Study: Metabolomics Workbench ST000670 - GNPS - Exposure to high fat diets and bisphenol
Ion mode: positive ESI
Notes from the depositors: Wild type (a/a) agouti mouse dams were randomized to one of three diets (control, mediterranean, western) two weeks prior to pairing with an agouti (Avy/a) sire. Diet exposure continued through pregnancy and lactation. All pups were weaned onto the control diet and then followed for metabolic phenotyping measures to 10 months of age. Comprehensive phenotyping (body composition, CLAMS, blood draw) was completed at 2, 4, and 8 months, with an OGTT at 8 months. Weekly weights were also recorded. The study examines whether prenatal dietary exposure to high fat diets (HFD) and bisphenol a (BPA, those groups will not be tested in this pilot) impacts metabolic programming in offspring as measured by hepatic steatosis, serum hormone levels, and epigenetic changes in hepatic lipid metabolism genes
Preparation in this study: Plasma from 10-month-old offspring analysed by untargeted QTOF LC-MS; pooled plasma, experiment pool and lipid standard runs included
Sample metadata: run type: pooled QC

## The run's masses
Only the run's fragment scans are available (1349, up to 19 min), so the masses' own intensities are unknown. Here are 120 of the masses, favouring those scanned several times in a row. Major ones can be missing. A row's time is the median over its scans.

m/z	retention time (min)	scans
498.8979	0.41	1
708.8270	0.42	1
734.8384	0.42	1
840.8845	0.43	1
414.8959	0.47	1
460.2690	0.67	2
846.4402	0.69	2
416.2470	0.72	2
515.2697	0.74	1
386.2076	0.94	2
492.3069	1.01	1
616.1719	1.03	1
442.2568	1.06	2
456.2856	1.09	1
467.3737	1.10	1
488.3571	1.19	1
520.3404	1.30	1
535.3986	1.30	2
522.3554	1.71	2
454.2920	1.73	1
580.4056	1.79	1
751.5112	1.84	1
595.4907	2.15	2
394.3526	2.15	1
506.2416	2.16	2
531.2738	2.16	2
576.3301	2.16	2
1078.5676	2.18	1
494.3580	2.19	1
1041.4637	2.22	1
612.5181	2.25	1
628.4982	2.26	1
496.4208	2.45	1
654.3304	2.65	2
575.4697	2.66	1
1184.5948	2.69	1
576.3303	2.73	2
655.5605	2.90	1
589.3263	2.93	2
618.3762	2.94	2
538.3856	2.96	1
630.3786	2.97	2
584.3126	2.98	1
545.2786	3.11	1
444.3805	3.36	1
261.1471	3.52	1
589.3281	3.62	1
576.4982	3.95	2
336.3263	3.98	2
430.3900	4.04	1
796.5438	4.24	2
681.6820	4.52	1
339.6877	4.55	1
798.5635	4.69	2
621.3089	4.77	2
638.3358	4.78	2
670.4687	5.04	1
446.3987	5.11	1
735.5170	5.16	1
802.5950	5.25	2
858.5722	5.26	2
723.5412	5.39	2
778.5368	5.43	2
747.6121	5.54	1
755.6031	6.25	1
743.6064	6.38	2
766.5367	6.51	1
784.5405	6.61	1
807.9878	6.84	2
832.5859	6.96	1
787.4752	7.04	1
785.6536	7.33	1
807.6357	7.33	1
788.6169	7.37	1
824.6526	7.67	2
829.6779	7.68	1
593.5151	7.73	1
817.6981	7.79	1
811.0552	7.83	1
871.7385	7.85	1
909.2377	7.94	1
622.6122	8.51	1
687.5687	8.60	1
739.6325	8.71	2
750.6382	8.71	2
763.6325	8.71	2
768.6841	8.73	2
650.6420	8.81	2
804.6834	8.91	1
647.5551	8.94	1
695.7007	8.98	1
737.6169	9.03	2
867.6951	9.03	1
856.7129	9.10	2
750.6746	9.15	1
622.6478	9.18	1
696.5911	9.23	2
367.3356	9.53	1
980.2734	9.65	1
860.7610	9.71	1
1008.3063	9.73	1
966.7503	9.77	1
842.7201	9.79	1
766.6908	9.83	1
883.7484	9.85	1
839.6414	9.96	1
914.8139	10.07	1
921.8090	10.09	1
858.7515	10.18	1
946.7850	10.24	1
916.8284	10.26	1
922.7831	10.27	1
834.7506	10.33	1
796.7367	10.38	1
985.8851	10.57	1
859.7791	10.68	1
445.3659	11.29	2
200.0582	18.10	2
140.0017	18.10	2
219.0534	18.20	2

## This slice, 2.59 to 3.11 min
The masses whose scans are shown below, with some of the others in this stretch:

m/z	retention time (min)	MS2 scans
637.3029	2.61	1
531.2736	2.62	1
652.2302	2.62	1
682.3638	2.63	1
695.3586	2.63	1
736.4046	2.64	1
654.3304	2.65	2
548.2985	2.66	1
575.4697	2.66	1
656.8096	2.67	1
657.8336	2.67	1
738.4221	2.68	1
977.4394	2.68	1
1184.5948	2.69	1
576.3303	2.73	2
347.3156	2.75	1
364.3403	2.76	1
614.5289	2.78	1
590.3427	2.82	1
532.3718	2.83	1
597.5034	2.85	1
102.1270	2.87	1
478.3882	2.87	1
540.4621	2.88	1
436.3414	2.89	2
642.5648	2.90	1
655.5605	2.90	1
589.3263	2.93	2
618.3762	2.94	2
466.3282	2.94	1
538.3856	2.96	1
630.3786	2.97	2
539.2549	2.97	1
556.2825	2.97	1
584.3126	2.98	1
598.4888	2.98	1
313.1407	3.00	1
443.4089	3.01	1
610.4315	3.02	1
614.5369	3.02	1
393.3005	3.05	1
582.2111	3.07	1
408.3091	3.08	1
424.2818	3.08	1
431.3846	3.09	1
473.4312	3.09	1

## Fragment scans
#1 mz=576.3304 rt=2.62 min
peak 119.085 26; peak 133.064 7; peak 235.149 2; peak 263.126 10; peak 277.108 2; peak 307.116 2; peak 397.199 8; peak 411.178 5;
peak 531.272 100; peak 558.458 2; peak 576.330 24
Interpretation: Mass differences fit C2H7N to 531.272. By mass alone: 119.085 C9H11+. Formula candidates: C35H46NO6+ 0.38; C28H51NO9P+ 0.20.

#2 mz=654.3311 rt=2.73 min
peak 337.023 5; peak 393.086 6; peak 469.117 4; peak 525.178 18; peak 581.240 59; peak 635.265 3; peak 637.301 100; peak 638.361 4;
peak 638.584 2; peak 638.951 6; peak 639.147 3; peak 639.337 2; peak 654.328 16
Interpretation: [M+NH4]+ of C33H50O8P2; best candidate, uncertain: CC(C)(C)c1ccc(OP2(=O)OCC3(CO2)COP(=O)(Oc2ccc(C(C)(C)C)cc2C(C)(C)C)OC3)c(C(C)(C)C)c1. (p = 0.63).
Possible structures for C33H50O8P2 [M+NH4]+ (probability): CC(C)(C)c1ccc(OP2(=O)OCC3(CO2)COP(=O)(Oc2ccc(C(C)(C)C)cc2C(C)(C)C)OC3)c(C(C)(C)C)c1: 0.63 | not listed: 0.37
Fragment ions: 337.023 = C11H15O8P2+ | 393.086 = C15H23O8P2+ | 525.178 = C25H35O8P2+ | 581.240 = C29H43O8P2+ (C4H11N lost) | 637.301 = C33H51O8P2+ (NH3 lost) | 654.328 = C33H54NO8P2+ precursor

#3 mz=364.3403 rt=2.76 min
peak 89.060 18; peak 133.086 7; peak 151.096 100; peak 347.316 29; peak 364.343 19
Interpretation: [M+NH4]+ of C20H42O4; probably 2-[2-(2-tetradecoxyethoxy)ethoxy]ethanol, CCCCCCCCCCCCCCOCCOCCOCCO or a near isomer. (p = 0.72). Likely class: Organooxygen compounds.
Fragment ions: 151.096 = C6H15O4+ | 347.316 = C20H43O4+ (NH3 lost) | 364.343 = C20H46NO4+ precursor

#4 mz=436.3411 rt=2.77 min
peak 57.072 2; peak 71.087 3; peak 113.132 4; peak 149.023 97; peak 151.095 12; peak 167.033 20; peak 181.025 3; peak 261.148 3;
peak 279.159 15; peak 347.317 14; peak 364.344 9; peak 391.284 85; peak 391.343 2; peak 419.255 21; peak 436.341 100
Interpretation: Likely formula C26H42O4 ([M+NH4]+, ion C26H46NO4+). (p = 0.92). Likely class: Benzene and substituted derivatives.
Fragment ions: 113.132 = C8H17+ | 149.023 = C8H5O3+ | 167.033 = C8H7O4+ | 279.159 = C16H23O4+ | 347.317 = C20H43O4+ (C6H3N lost) | 391.284 = C24H39O4+ (C2H7N lost) | 436.341 = C26H46NO4+ precursor

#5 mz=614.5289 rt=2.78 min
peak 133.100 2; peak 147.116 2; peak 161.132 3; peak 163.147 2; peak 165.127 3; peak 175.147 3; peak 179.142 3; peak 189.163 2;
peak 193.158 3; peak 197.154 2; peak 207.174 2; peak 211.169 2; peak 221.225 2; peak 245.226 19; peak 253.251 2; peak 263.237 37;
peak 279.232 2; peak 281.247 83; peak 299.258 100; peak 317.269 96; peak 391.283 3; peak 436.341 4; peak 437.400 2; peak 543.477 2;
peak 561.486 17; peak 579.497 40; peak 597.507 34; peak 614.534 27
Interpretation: Composition C36H72NO6+; not identified further. (p = 0.95).
Fragment ions: 245.226 = C18H29+ | 263.237 = C18H31O+ | 281.247 = C18H33O2+ | 299.258 = C18H35O3+ | 317.269 = C18H37O4+ | 561.486 = C36H65O4+ (2 H2O + NH3 lost) | 579.497 = C36H67O5+ (H2O + NH3 lost) | 597.507 = C36H69O6+ (NH3 lost) | 614.534 = C36H72NO6+ precursor

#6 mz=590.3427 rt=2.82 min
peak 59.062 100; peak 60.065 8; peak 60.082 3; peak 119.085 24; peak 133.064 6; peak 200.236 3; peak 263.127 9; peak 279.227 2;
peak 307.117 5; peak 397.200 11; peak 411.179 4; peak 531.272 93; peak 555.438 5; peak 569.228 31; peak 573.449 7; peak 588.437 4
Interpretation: Mass differences fit C3H9N to 531.272. By mass alone: 119.085 C9H11+.

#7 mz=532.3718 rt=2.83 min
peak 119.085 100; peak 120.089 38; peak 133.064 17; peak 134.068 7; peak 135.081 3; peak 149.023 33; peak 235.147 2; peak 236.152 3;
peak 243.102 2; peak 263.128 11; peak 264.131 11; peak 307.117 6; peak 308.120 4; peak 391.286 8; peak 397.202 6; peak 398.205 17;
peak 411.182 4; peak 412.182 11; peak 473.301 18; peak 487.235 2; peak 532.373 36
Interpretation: Tentative composition C26H56NNaO6P+. Another ion of the same compound would help confirm this.

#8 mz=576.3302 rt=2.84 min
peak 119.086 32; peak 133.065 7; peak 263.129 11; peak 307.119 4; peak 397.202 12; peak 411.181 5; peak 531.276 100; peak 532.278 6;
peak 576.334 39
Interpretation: Mass differences fit C2H7N to 531.276. By mass alone: 119.086 C9H11+. Formula candidates: C35H46NO6+ 0.41; C28H51NO9P+ 0.30.

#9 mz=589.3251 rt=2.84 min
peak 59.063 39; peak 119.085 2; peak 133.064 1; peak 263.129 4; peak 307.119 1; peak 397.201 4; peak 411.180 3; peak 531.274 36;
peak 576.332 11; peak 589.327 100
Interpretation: Tentative composition C35H45N2O6+. Another ion of the same compound would help confirm this.

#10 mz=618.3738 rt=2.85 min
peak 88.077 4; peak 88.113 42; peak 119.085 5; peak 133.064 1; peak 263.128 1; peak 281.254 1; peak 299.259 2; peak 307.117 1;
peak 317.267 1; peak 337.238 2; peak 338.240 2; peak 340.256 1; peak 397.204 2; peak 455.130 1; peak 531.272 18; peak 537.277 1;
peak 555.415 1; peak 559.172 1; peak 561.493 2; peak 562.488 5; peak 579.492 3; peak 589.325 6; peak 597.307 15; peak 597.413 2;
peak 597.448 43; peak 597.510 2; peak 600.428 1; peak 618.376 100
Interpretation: By mass alone: 88.113 C5H14N+, 88.077 C4H10NO+.

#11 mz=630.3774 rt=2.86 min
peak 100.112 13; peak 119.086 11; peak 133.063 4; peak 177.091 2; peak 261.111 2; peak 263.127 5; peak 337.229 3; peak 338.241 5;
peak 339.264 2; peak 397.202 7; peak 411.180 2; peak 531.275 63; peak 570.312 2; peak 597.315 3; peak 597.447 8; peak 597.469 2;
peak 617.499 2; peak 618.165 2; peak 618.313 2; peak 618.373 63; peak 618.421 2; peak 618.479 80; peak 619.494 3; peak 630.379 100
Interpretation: By mass alone: 119.086 C9H11+, 100.112 C6H14N+.

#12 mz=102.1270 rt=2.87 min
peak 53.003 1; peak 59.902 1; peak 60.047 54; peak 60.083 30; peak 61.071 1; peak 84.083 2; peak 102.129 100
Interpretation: Tentative composition C6H16N+.

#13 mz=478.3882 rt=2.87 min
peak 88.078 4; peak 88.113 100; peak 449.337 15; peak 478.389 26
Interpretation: Tentative composition C29H52NO4+. (p = 0.59).
Fragment ions: 88.113 = C5H14N+ | 478.389 = C29H52NO4+ precursor

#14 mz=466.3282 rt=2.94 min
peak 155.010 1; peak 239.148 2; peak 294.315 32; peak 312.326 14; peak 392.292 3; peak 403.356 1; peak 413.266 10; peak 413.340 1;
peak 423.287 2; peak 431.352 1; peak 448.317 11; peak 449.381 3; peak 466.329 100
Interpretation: Likely formula C23H48NO6P ([M+H]+, ion C23H49NO6P+). (p = 0.96). Likely class: Glycerophospholipids.
Fragment ions: 294.315 = C20H40N+ | 312.326 = C20H42NO+ | 392.292 = C20H43NO4P+ (C3H6O2 lost) | 423.287 = C21H44O6P+ (C2H5N lost) | 448.317 = C23H47NO5P+ (H2O lost) | 466.329 = C23H49NO6P+ precursor

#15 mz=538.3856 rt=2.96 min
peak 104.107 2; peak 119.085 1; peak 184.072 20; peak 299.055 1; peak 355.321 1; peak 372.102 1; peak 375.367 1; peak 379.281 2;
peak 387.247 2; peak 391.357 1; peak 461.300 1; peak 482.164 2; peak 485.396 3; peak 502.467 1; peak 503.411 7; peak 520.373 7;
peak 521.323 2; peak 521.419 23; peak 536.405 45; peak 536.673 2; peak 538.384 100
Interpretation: Fragments are those of a lysophosphatidylcholine. Mass fits LPC 19:0, C27H56NO7P, as [M+H]+.
Fragment ions: 104.107 = C5H14NO+ | 184.072 = C5H15NO4P+ | 520.373 = C27H55NO6P+ (H2O lost) | 538.384 = C27H57NO7P+ precursor

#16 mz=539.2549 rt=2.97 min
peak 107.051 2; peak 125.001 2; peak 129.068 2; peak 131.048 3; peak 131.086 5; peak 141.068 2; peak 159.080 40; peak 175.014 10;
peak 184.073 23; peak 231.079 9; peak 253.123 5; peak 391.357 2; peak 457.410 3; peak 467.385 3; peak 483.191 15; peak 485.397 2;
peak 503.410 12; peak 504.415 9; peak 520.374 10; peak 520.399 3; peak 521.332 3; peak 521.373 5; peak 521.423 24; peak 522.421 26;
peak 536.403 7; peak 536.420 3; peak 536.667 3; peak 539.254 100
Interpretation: Mass differences fit C4H8 to 483.191. By mass alone: 131.086 C10H11+.

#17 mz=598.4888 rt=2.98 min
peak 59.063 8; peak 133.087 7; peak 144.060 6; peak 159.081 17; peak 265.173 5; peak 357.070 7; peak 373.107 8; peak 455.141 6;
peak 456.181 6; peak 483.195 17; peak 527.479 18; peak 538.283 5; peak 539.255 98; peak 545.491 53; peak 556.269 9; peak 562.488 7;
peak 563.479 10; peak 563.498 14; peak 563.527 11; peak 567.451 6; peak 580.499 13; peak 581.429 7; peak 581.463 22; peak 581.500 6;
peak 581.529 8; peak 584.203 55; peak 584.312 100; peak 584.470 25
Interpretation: Mass differences fit NH3 to 581.463. By mass alone: 133.087 C6H13O3+.

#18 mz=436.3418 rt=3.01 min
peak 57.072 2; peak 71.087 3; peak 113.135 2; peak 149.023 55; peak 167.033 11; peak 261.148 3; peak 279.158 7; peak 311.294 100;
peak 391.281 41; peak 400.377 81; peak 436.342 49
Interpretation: Tentatively Diisononyl phthalate, CC(C)CCCCCCOC(=O)c1ccccc1C(=O)OCCCCCCC(C)C or a related isomer (C26H42O4, [M+NH4]+). (p = 0.56). Likely class: Benzene and substituted derivatives.
Possible structures for C26H42O4 [M+NH4]+ (probability): Diisononyl phthalate, CC(C)CCCCCCOC(=O)c1ccccc1C(=O)OCCCCCCC(C)C: 0.23 | Dinonyl phthalate, CCCCCCCCCOC(=O)c1ccccc1C(=O)OCCCCCCCCC: 0.08 | Octyl decyl phthalate, CCCCCCCCCCOC(=O)c1ccccc1C(=O)OCCCCCCCC: 0.07 | 2-(11-methylheptadecoxycarbonyl)benzoic acid, CCCCCCC(C)CCCCCCCCCCOC(=O)c1ccccc1C(=O)O: 0.04 | 2-octadecoxycarbonylbenzoic acid, CCCCCCCCCCCCCCCCCCOC(=O)c1ccccc1C(=O)O: 0.04 | not listed: 0.54
Fragment ions: 149.023 = C8H5O3+ | 167.033 = C8H7O4+ | 279.158 = C16H23O4+ | 311.294 = C20H39O2+ | 436.342 = C26H46NO4+ precursor

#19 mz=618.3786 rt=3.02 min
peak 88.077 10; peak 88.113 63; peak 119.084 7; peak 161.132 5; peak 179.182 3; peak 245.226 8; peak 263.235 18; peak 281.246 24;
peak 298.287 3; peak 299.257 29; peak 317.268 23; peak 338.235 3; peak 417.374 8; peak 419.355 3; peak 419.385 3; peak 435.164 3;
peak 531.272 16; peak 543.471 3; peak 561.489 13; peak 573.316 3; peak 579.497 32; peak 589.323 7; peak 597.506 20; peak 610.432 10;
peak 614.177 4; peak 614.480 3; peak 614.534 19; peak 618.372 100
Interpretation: By mass alone: 161.132 C12H17+, 88.113 C5H14N+.

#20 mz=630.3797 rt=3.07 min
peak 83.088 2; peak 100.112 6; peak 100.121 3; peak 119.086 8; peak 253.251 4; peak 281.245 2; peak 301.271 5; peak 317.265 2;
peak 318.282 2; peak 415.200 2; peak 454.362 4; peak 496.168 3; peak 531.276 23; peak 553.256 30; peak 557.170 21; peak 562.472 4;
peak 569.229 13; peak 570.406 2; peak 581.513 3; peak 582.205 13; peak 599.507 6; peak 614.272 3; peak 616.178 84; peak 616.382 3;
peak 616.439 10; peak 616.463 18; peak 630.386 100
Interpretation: By mass alone: 119.086 C9H11+, 100.112 C6H14N+.

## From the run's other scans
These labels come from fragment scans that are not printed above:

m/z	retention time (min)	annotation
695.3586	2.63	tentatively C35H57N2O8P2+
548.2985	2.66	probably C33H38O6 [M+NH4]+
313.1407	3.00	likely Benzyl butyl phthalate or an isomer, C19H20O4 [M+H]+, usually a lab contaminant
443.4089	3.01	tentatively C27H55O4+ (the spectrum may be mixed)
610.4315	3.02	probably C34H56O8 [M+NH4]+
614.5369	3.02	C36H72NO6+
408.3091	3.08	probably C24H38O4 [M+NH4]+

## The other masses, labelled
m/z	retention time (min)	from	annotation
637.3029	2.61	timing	probably [M+H]+ of the molecule that gives 654.3304 (C33H50O8P2), usually a lab contaminant
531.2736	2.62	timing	probably [M+H]+ of the molecule that gives 548.2985 (C33H38O6)
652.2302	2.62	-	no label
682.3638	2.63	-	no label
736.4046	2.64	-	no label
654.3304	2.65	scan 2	tentatively CC(C)(C)c1ccc(OP2(=O)OCC3(CO2)COP(=O)(Oc2ccc(C(C)(C)C)cc2C(C)(C)C)OC3)c(C(C)(C)C)c1, C33H50O8P2 [M+NH4]+, usually a lab contaminant
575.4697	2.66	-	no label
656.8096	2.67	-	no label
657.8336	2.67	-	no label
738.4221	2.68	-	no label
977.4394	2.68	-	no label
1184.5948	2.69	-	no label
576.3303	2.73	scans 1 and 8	no label
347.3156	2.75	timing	probably [M+H]+ of the molecule that gives 364.3403 (likely 2-[2-(2-tetradecoxyethoxy)ethoxy]ethanol or an isomer), usually a lab contaminant
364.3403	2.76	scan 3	likely 2-[2-(2-tetradecoxyethoxy)ethoxy]ethanol or an isomer, C20H42O4 [M+NH4]+, usually a lab contaminant
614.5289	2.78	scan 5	C36H72NO6+
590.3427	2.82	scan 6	no label
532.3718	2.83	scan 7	tentatively C26H56NNaO6P+
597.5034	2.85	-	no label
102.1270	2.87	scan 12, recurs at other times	tentatively C6H16N+ (perhaps background, or a peak's tail)
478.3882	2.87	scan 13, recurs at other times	tentatively C29H52NO4+ (perhaps background, or a peak's tail)
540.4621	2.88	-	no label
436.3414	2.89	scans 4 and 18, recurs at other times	tentatively Diisononyl phthalate or an isomer, C26H42O4 [M+NH4]+, usually a lab contaminant (perhaps background, or a peak's tail)
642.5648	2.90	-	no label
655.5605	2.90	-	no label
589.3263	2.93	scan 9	tentatively C35H45N2O6+
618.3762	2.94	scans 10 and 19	no label
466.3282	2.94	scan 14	probably C23H48NO6P [M+H]+
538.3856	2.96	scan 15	LPC 19:0, C27H56NO7P [M+H]+
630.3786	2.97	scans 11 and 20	no label
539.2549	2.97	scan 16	no label
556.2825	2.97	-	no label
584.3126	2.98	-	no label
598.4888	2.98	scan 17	no label
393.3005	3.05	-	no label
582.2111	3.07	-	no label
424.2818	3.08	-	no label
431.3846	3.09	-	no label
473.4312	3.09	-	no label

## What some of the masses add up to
- At 2.65 min, 2 masses probably come from one molecule, tentatively CC(C)(C)c1ccc(OP2(=O)OCC3(CO2)COP(=O)(Oc2ccc(C(C)(C)C)cc2C(C)(C)C)OC3)c(C(C)(C)C)c1 (C33H50O8P2), usually a lab contaminant: 654.3304 [M+NH4]+ and 637.3029 [M+H]+.
- At 2.66 min, 2 masses probably come from one molecule, C33H38O6: 548.2985 [M+NH4]+ and 531.2736 [M+H]+.
- At 2.76 min, 2 masses probably come from one molecule, likely 2-[2-(2-tetradecoxyethoxy)ethoxy]ethanol or an isomer (C20H42O4), usually a lab contaminant: 364.3403 [M+NH4]+ and 347.3156 [M+H]+.